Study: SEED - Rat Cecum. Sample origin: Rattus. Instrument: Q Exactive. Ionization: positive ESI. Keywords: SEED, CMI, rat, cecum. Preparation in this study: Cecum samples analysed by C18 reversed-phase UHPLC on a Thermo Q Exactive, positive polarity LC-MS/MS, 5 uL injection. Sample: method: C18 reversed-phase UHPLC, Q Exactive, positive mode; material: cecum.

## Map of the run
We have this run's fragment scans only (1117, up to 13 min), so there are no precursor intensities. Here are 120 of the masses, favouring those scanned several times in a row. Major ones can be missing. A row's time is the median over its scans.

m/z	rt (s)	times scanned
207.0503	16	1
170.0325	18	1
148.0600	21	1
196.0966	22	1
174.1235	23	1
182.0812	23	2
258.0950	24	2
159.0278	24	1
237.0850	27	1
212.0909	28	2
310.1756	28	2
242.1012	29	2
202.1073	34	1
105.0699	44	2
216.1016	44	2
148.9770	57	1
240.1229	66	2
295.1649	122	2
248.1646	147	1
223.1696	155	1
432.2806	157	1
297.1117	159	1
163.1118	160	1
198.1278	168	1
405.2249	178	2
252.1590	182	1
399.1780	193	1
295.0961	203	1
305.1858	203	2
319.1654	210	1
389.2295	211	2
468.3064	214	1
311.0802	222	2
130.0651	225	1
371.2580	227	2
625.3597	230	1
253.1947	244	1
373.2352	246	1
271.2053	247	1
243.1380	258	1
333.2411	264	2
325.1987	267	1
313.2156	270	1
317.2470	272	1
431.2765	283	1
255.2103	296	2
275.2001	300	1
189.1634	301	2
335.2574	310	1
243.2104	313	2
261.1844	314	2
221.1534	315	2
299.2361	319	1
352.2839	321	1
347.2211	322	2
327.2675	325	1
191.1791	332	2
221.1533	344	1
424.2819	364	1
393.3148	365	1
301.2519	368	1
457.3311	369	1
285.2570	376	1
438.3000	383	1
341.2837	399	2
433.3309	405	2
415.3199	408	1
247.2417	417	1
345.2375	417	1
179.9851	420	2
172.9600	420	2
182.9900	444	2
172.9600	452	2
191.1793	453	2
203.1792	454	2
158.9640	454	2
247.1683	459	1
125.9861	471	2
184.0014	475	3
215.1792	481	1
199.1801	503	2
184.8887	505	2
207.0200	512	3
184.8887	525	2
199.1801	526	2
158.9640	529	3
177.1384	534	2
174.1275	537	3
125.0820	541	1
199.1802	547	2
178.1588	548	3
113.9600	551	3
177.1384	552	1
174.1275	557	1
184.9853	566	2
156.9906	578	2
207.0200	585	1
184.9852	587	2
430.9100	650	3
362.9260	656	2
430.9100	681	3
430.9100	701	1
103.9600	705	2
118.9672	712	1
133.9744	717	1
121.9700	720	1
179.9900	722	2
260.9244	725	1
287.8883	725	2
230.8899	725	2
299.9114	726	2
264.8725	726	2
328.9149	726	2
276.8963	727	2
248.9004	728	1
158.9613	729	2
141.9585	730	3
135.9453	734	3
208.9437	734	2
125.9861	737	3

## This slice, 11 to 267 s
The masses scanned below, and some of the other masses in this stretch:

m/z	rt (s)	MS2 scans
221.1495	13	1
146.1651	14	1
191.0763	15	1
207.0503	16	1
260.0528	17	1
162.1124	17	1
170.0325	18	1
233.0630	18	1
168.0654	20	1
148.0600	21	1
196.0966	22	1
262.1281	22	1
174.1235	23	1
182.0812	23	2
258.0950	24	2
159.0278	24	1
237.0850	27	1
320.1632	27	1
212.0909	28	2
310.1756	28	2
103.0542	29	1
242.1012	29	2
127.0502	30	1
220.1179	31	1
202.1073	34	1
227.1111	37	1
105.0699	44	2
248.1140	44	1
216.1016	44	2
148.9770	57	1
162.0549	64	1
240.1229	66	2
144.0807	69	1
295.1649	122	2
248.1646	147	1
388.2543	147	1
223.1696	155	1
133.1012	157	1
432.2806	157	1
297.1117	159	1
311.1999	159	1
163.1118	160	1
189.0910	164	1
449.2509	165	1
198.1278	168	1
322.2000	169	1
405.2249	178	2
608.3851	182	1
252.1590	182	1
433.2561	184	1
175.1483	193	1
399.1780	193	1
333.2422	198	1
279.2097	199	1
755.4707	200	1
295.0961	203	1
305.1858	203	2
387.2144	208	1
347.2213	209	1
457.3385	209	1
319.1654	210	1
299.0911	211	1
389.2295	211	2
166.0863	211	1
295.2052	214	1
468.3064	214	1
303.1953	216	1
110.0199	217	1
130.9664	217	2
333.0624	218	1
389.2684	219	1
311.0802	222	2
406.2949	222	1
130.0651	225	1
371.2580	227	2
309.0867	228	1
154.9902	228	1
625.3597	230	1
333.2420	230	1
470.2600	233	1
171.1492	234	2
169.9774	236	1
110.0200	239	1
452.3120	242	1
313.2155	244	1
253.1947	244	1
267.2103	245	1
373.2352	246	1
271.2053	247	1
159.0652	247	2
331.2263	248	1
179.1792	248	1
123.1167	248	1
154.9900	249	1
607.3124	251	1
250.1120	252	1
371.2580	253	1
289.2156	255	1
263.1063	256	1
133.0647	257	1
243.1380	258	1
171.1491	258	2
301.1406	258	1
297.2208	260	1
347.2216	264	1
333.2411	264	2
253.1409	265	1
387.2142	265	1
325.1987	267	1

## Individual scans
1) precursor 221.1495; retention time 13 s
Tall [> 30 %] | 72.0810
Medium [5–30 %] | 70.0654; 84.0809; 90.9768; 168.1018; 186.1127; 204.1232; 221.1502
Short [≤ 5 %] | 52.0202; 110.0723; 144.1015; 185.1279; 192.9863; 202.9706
Assigned product ions: 204.1232 C9H18NO4+, 186.1127 C9H16NO3+, 168.1018 C9H14NO2+, 84.0809 C5H10N+, 72.0810 C4H10N+, 70.0654 C4H8N+. Composition C9H21N2O4+; not identified further. Estimated probability 0.99. Likely class: Organooxygen compounds.

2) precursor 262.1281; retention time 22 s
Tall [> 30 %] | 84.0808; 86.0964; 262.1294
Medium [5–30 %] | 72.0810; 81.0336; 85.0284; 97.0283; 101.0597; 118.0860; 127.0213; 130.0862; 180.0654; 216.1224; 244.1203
Peaks explained: 130.0862 C6H12NO2+, 86.0964 C5H12N+, 84.0808 C5H10N+. Composition C11H20NO6+; not identified further. Estimated probability 0.95.
Chance of each structure for C11H21NO7 [M+H-H2O]+:
CC(C)C(NCC(=O)C(O)C(O)C(O)CO)C(=O)O: 0.09
N-(1-Deoxy-1-fructosyl)valine, CC(C)C(NCC1(O)OC(CO)C(O)C1O)C(=O)O: 0.04
something else: 0.87

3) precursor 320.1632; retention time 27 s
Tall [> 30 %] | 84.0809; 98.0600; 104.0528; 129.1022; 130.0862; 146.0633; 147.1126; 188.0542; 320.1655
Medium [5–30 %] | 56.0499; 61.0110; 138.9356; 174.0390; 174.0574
Assigned ions: 147.1126 C6H15N2O2+, 84.0809 C5H10N+. Likely formula C13H25N3O4S ([M+H]+, ion C13H26N3O4S+). Estimated probability 1.00. Likely class: Carboxylic acids and derivatives.
Chance of each structure for C13H25N3O4S [M+H]+:
CSCCC(NC(C)=O)C(=O)NC(CCCCN)C(=O)O (in silico): 0.22
something else: 0.78

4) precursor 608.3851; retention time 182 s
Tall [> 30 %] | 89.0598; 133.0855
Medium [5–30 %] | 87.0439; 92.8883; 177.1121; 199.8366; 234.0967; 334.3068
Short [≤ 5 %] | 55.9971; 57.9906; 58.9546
Peaks explained: 177.1121 C8H17O4+, 133.0855 C6H13O3+, 89.0598 C4H9O2+. C26H54O14, seen as [M+NH4]+; assigned to HO-PEG13-OH, OCCOCCOCCOCCOCCOCCOCCOCCOCCOCCOCCOCCOCCO. Estimated probability 0.95. Likely class: Organooxygen compounds.
Chance of each structure for C26H54O14 [M+NH4]+:
HO-PEG13-OH, OCCOCCOCCOCCOCCOCCOCCOCCOCCOCCOCCOCCOCCO: 0.95
something else: 0.05

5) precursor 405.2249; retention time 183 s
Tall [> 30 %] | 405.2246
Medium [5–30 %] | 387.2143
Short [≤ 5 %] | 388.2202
Likely formula C21H34O6 ([M+Na]+, ion C21H34NaO6+). Estimated probability 0.93.

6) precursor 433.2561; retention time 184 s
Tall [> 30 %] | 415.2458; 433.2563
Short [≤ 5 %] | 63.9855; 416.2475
Composition C23H38NaO6+; not identified further. Estimated probability 0.92.

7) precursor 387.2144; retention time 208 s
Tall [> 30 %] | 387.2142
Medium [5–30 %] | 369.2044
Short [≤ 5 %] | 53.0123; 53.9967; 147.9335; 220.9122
Composition C21H32NaO5+; not identified further. Estimated probability 0.92.

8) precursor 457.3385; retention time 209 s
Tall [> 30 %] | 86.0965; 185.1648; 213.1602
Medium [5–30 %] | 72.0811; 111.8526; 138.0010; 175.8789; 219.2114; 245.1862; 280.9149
Assigned product ions: 245.1862 C12H25N2O3+, 219.2114 C16H27+, 213.1602 C11H21N2O2+, 185.1648 C10H21N2O+, 86.0965 C5H12N+, 72.0811 C4H10N+. Likely formula C23H44N4O5 ([M+H]+, ion C23H45N4O5+). Estimated probability 0.96.

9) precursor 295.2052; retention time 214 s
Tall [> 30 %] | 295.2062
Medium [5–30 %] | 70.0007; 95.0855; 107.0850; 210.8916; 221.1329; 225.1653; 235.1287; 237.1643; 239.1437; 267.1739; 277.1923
Losses from the precursor: C2H4 to 267.1739, C4H8 to 239.1437. Fragments: 239.1437 C17H19O+, 237.1643 C18H21+, 95.0855 C7H11+. Likely formula C21H26O ([M+H]+, ion C21H27O+). Estimated probability 0.70.
Chance of each structure:
dydrogesterone, CC(=O)C1CCC2C3C=CC4=CC(=O)CCC4(C)C3CCC12C as [M+H-H2O]+: 0.14
CC1CC=C2C3=C(CCC21C)C1(C)CCC(=O)C=C1C1CC31 as [M+H]+: 0.04
something else: 0.82

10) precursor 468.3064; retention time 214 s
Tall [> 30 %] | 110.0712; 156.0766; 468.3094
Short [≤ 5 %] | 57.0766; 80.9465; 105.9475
Ion formula probably C24H42N3O6+. Estimated probability 0.75. Likely class: Carboxylic acids and derivatives.

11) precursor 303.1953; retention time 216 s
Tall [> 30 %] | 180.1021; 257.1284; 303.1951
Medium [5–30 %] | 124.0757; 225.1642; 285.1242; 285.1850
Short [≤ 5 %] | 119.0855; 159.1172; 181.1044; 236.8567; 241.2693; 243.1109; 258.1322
Ion formula probably C19H27O3+. A better scan would help confirm this. Some main peaks are unassigned, so the spectrum may be mixed.

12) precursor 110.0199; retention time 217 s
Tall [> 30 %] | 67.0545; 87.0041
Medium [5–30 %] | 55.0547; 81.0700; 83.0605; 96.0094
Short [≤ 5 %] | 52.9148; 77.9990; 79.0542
Reads as inorganic or metal-containing ion. A better scan would help confirm this. Estimated probability 0.90.

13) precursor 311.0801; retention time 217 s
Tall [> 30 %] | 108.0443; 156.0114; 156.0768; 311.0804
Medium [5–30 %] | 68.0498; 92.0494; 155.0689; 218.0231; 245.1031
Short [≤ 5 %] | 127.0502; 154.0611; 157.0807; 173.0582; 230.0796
Peaks explained: 245.1031 C12H13N4O2+, 218.0231 C6H8N3O4S+, 156.0768 C6H10N3O2+, 156.0114 C6H6NO2S+, 108.0443 C6H6NO+, 92.0494 C6H6N+. Putatively Sulfadimethoxine (C12H14N4O4S, [M+H]+): S(=O)(=O)(Nc1cc(OC)nc(OC)n1)c1ccc(N)cc1 Ambiguous: Sulfadoxine (COc1ncnc(NS(=O)(=O)c2ccc(N)cc2)c1OC) fits too. Belongs to Benzenoids / Benzene and substituted derivatives.

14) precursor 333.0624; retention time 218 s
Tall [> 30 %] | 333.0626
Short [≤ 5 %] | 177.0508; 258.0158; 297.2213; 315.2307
Comes out with scan 13, and together they fit one molecule, C12H14N4O4S, as [M+H]+ there and [M+Na]+ here. The ion is then C12H14N4NaO4S+.

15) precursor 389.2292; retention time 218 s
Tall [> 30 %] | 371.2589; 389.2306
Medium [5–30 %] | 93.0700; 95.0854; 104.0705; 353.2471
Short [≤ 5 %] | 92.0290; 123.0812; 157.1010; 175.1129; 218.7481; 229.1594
Composition C21H34NaO5+; not identified further. A better scan would help confirm this.

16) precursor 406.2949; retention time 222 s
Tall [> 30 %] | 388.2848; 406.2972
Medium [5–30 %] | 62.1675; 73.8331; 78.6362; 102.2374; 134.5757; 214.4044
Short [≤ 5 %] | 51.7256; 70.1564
Losses from the precursor: H2O to 388.2848. Composition C24H40NO4+; not identified further. A better scan would help confirm this.

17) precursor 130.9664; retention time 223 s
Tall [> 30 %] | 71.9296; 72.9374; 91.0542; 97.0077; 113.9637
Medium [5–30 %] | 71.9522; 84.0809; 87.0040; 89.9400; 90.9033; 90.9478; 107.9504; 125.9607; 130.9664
Likely iron adduct ion: FeC2H5NO2+. Estimated probability 0.97.

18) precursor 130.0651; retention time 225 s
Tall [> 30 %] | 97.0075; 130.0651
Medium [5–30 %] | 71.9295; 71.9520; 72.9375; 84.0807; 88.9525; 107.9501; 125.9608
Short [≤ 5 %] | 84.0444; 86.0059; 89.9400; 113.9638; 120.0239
Composition C9H8N+; not identified further. This ion alone may not settle the call.

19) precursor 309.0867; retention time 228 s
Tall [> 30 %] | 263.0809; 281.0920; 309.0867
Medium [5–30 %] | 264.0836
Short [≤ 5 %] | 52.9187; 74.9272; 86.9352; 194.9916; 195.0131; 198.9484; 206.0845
Losses from the precursor: CO to 281.0920, CH2O2 to 263.0809. Fragments: 281.0920 C16H13N2O3+, 263.0809 C16H11N2O2+. Likely Flazin, O=C(O)c1cc2c([nH]c3ccccc32)c(-c2ccc(CO)o2)n1 (C17H12N2O4, [M+H]+). Estimated probability 0.74.
Chance of each structure for C17H12N2O4 [M+H]+:
Flazin, O=C(O)c1cc2c([nH]c3ccccc32)c(-c2ccc(CO)o2)n1: 0.74
something else: 0.26

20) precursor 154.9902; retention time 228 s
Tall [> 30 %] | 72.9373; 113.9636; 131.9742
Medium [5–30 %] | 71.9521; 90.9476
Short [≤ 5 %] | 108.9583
Reads as inorganic or metal-containing ion. Estimated probability 0.80.

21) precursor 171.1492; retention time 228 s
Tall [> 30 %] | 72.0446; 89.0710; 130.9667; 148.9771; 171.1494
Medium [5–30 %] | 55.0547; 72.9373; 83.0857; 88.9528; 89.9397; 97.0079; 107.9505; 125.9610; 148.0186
Peaks explained: 89.0710 C3H9N2O+, 83.0857 C6H11+, 72.0446 C3H6NO+, 55.0547 C4H7+. Ion formula probably C9H19N2O+.

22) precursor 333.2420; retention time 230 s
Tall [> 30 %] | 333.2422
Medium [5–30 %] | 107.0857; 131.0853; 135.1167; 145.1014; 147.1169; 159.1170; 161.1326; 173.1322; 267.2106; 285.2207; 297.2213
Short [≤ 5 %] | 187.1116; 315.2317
Losses from the precursor: H2O to 315.2317, 2 H2O to 297.2213. Peaks explained: 297.2213 C21H29O+, 285.2207 C20H29O+. Tentatively Alfaxalone, CC(=O)C1CCC2C3CCC4CC(O)CCC4(C)C3C(=O)CC12C or a related isomer (C21H32O3, [M+H]+). Estimated probability 0.63. Likely class: Steroids and steroid derivatives.
Chance of each structure for C21H32O3 [M+H]+:
Alfaxalone, CC(=O)C1CCC2C3CCC4CC(O)CCC4(C)C3C(=O)CC12C: 0.47
CC(=O)C1CCC2C3CCC4CC(O)CCC4(C)C3C3OC3C12C: 0.06
something else: 0.47

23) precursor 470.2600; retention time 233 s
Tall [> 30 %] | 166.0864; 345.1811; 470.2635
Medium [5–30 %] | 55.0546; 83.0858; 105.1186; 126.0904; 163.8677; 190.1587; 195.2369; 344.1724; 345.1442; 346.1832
By mass alone: 166.0864 C9H12NO2+, 83.0858 C6H11+, 55.0546 C4H7+.

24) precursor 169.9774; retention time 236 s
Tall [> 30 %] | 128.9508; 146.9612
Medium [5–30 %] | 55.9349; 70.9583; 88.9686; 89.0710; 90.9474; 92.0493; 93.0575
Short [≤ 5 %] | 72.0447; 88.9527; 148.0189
Reads as inorganic or metal-containing ion. Estimated probability 0.80.

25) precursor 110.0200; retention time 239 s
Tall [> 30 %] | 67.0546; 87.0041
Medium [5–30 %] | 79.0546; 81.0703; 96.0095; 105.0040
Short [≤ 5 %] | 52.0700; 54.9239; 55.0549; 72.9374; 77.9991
Reads as inorganic or metal-containing ion. A better scan would help confirm this. Estimated probability 0.90.

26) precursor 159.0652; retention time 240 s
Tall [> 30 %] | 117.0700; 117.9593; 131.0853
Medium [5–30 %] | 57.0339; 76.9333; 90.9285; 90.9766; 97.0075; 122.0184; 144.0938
Ion formula probably C7H11O4+. A better scan would help confirm this.

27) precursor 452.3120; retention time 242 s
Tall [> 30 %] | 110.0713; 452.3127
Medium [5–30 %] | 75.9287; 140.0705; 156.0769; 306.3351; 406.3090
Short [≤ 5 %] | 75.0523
Peaks explained: 156.0769 C6H10N3O2+, 110.0713 C5H8N3+. Likely formula C24H41N3O5 ([M+H]+, ion C24H42N3O5+). Estimated probability 0.74.
Chance of each structure for C24H41N3O5 [M+H]+:
O=C(O)CCCCCCCCCCCCCCCCC(=O)NC(Cc1cnc[nH]1)C(=O)O (in silico): 0.22
something else: 0.78

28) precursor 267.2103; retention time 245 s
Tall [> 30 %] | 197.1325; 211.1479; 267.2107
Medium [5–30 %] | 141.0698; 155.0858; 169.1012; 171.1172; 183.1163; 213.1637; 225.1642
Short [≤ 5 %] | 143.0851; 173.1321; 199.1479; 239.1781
Fragments: 225.1642 C17H21+, 211.1479 C16H19+, 197.1325 C15H17+, 169.1012 C13H13+, 155.0858 C12H11+, 141.0698 C11H9+. Composition C20H27+; not identified further. Estimated probability 1.00.

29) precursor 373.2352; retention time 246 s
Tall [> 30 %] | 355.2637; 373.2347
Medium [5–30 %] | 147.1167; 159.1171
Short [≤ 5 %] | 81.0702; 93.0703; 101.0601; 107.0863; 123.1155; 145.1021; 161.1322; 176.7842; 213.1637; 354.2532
Ion formula probably C21H34NaO4+. A better scan would help confirm this.

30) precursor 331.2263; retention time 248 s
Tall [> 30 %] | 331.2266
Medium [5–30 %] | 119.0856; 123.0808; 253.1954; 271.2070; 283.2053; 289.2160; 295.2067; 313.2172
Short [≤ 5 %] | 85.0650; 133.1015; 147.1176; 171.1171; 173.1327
Losses from the precursor: C2H2O to 289.2160. Fragments: 313.2172 C21H29O2+, 295.2067 C21H27O+, 289.2160 C19H29O2+, 283.2053 C20H27O+, 253.1954 C19H25+, 123.0808 C8H11O+. Likely formula C21H30O3 ([M+H]+, ion C21H31O3+). Estimated probability 0.75.
Chance of each structure for C21H30O3 [M+H]+:
19-Hydroxyprogesterone, CC(=O)C1CCC2C3CCC4=CC(=O)CCC4(CO)C3CCC12C: 0.08
11alpha,12alpha-Epoxy-5beta-pregnane-3,20-dione, CC(=O)C1CCC2C3CCC4CC(=O)CCC4(C)C3C3OC3C12C: 0.05
CC(=O)C1CCC2C3CC(CO)C4=CC(=O)CCC4C3CCC12C: 0.03
something else: 0.84

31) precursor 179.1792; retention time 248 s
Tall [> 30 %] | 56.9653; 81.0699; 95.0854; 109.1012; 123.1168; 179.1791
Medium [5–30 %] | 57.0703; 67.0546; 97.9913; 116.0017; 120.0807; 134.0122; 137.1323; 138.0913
Losses from the precursor: C3H6 to 137.1323, C4H8 to 123.1168. Formula candidates: C13H23+ 0.81. Assuming C13H23+: assigned product ions: 123.1168 C9H15+, 109.1012 C8H13+, 95.0854 C7H11+.

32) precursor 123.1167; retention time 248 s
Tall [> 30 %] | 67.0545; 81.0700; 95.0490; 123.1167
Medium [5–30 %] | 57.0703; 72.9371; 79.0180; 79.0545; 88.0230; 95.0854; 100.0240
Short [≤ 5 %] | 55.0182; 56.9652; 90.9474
Fragment formulas: 95.0854 C7H11+, 81.0700 C6H9+, 79.0545 C6H7+, 67.0545 C5H7+. Composition C9H15+; not identified further. Estimated probability 1.00.

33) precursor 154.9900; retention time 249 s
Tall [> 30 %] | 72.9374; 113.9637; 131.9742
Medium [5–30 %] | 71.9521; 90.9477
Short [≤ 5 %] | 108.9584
Reads as inorganic or metal-containing ion. Estimated probability 0.80.

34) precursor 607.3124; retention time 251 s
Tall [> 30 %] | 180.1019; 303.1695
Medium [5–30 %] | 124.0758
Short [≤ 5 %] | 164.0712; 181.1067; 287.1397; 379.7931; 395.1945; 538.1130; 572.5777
Assigned ions: 303.1695 C17H23N2O3+, 180.1019 C10H14NO2+, 124.0758 C7H10NO+. Likely formula C33H42N4O7 ([M+H]+, ion C33H43N4O7+). Estimated probability 0.71.

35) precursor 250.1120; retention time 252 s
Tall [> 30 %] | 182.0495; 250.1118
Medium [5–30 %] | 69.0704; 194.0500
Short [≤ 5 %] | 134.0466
Losses from the precursor: C4H8 to 194.0500, C5H8 to 182.0495. Assigned ions: 194.0500 C7H8N5S+, 182.0495 C6H8N5S+, 69.0704 C5H9+. [M+H]+ of C11H15N5S; best candidate, uncertain: N-(3-methylbut-2-enyl)-2-methylsulfanyl-7H-purin-6-amine, CSc1nc(NCC=C(C)C)c2[nH]cnc2n1. Estimated probability 0.62.
Chance of each structure for C11H15N5S [M+H]+:
N-(3-methylbut-2-enyl)-2-methylsulfanyl-7H-purin-6-amine, CSc1nc(NCC=C(C)C)c2[nH]cnc2n1: 0.62
something else: 0.38

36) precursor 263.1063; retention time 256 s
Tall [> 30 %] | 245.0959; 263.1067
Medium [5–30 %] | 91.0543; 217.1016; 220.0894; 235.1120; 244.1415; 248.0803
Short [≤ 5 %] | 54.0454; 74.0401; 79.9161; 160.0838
Losses from the precursor: H2O to 245.0959, CO to 235.1120, CH2O2 to 217.1016. Likely formula C18H14O2 ([M+H]+, ion C18H15O2+). A better scan would help confirm this. Estimated probability 0.75.
Chance of each structure for C18H14O2 [M+H]+:
2,5-diphenylbenzene-1,4-diol, Oc1cc(-c2ccccc2)c(O)cc1-c1ccccc1: 0.18
1-(9-acetylanthracen-1-yl)ethanone, CC(=O)c1cccc2cc3ccccc3c(C(C)=O)c12: 0.05
4-[4-(4-hydroxyphenyl)phenyl]phenol, Oc1ccc(-c2ccc(-c3ccc(O)cc3)cc2)cc1: 0.03
1,2-dihydrochrysene-1,2-diol, OC1C=Cc2c(ccc3c2ccc2ccccc23)C1O: 0.03
something else: 0.71

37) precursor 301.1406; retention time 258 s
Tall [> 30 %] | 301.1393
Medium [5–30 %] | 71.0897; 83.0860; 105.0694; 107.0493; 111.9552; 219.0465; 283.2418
Ion formula probably C16H22NaO4+. A better scan would help confirm this.

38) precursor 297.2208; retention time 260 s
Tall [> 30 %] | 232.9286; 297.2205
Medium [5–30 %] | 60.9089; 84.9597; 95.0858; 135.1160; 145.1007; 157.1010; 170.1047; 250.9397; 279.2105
Losses from the precursor: H2O to 279.2105. Composition C21H29O+; not identified further. A better scan would help confirm this.

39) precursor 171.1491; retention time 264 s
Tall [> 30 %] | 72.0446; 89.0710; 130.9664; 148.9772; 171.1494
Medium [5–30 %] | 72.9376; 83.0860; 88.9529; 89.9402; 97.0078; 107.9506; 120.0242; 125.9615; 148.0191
Peaks explained: 89.0710 C3H9N2O+, 72.0446 C3H6NO+. [M+H]+ of C9H18N2O; best candidate, uncertain: 3-Cyclohexyl-1,1-dimethylurea, CN(C)C(=O)NC1CCCCC1. Estimated probability 0.60.
Chance of each structure for C9H18N2O [M+H]+:
3-Cyclohexyl-1,1-dimethylurea, CN(C)C(=O)NC1CCCCC1: 0.60
something else: 0.40

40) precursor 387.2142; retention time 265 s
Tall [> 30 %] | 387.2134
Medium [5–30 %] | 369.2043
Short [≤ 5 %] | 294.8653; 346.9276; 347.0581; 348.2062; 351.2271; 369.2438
Losses from the precursor: H2O to 369.2043. Ion formula probably C21H32NaO5+. A better scan would help confirm this.

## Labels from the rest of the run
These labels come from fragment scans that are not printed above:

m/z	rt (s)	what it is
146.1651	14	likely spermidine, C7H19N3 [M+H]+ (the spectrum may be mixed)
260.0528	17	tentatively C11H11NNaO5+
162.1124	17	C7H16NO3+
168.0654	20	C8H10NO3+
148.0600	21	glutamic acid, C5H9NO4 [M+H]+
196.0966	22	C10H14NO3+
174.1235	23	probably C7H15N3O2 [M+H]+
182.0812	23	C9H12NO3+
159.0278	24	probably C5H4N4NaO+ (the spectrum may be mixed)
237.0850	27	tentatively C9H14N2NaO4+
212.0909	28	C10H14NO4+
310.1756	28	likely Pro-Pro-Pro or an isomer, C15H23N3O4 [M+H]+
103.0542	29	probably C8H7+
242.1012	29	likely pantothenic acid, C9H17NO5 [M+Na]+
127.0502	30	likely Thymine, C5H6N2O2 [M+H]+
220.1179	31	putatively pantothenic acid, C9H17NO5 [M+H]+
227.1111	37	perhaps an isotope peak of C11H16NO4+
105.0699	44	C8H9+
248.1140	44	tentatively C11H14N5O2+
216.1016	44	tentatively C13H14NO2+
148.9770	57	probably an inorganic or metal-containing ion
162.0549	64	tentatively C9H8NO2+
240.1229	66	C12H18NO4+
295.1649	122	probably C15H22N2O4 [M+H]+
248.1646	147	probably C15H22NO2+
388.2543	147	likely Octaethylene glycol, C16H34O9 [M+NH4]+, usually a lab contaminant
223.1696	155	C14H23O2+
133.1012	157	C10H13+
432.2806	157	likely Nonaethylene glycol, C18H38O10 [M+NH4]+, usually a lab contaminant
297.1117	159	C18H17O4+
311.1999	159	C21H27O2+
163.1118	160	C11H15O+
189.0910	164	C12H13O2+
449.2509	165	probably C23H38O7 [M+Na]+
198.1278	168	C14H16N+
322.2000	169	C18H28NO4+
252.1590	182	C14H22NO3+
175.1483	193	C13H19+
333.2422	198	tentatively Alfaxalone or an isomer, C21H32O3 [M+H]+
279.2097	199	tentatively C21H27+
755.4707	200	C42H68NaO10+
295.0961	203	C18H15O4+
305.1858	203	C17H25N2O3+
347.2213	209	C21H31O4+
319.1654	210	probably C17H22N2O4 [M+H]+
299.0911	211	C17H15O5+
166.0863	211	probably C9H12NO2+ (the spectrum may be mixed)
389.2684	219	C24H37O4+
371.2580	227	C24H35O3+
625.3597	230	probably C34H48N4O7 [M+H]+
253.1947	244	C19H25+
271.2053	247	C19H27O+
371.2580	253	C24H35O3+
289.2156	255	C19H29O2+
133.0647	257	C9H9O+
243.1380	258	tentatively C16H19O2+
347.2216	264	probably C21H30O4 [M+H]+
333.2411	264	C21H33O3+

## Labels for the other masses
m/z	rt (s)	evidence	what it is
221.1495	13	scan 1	C9H21N2O4+
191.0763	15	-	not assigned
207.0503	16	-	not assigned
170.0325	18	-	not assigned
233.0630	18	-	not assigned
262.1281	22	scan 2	C11H20NO6+
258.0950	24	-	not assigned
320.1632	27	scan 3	probably C13H25N3O4S [M+H]+
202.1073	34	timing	probably [M+H-H2O]+ of the molecule that gives 220.1179 (putatively pantothenic acid)
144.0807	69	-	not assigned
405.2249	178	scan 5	probably C21H34O6 [M+Na]+
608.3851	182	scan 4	HO-PEG13-OH, C26H54O14 [M+NH4]+, usually a lab contaminant
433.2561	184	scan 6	C23H38NaO6+
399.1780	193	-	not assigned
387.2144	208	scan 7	C21H32NaO5+
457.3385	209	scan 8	probably C23H44N4O5 [M+H]+
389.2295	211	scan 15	probably C21H34NaO5+
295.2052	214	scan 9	probably C21H26O [M+H]+
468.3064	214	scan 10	tentatively C24H42N3O6+
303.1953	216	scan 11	tentatively C19H27O3+ (the spectrum may be mixed)
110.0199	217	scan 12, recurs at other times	probably an inorganic or metal-containing ion (perhaps background, or a peak's tail)
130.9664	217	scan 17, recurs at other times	probably an iron adduct ion (perhaps background, or a peak's tail)
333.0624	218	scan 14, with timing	probably [M+Na]+ of the molecule that gives 311.0802 (putatively Sulfadimethoxine or an isomer), often an added standard
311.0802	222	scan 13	putatively Sulfadimethoxine or an isomer, C12H14N4O4S [M+H]+, often an added standard
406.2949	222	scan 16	probably C24H40NO4+
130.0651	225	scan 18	probably C9H8N+
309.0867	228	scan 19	likely Flazin, C17H12N2O4 [M+H]+
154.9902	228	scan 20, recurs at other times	probably an inorganic or metal-containing ion (perhaps background, or a peak's tail)
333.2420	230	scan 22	tentatively Alfaxalone or an isomer, C21H32O3 [M+H]+
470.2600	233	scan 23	not assigned
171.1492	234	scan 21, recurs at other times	tentatively C9H19N2O+ (perhaps background, or a peak's tail)
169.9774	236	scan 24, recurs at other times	probably an inorganic or metal-containing ion (perhaps background, or a peak's tail)
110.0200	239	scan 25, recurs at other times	probably an inorganic or metal-containing ion (perhaps background, or a peak's tail)
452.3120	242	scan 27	probably C24H41N3O5 [M+H]+
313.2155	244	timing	probably [M+H-H2O]+ of the molecule that gives 331.2263 (C21H30O3)
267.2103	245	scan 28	C20H27+
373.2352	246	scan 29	tentatively C21H34NaO4+
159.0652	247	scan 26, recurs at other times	tentatively C7H11O4+ (perhaps background, or a peak's tail)
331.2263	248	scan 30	probably C21H30O3 [M+H]+
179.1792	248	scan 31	not assigned
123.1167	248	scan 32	C9H15+
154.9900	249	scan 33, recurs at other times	probably an inorganic or metal-containing ion (perhaps background, or a peak's tail)
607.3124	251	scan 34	probably C33H42N4O7 [M+H]+
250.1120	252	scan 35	tentatively N-(3-methylbut-2-enyl)-2-methylsulfanyl-7H-purin-6-amine, C11H15N5S [M+H]+
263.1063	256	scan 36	probably C18H14O2 [M+H]+
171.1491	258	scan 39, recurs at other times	tentatively 3-Cyclohexyl-1,1-dimethylurea, C9H18N2O [M+H]+ (perhaps background, or a peak's tail)
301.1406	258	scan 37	tentatively C16H22NaO4+
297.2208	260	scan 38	probably C21H29O+
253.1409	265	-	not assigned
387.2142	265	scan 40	tentatively C21H32NaO5+
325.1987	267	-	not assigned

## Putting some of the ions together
- At 31 s, 2 masses probably come from one molecule, putatively pantothenic acid (C9H17NO5): 220.1179 [M+H]+ and 202.1073 [M+H-H2O]+.
- At 222 s, 2 masses probably come from one molecule, putatively Sulfadimethoxine or an isomer (C12H14N4O4S), often an added standard: 311.0802 [M+H]+ and 333.0624 [M+Na]+.
- At 248 s, 2 masses probably come from one molecule, C21H30O3: 331.2263 [M+H]+ and 313.2155 [M+H-H2O]+.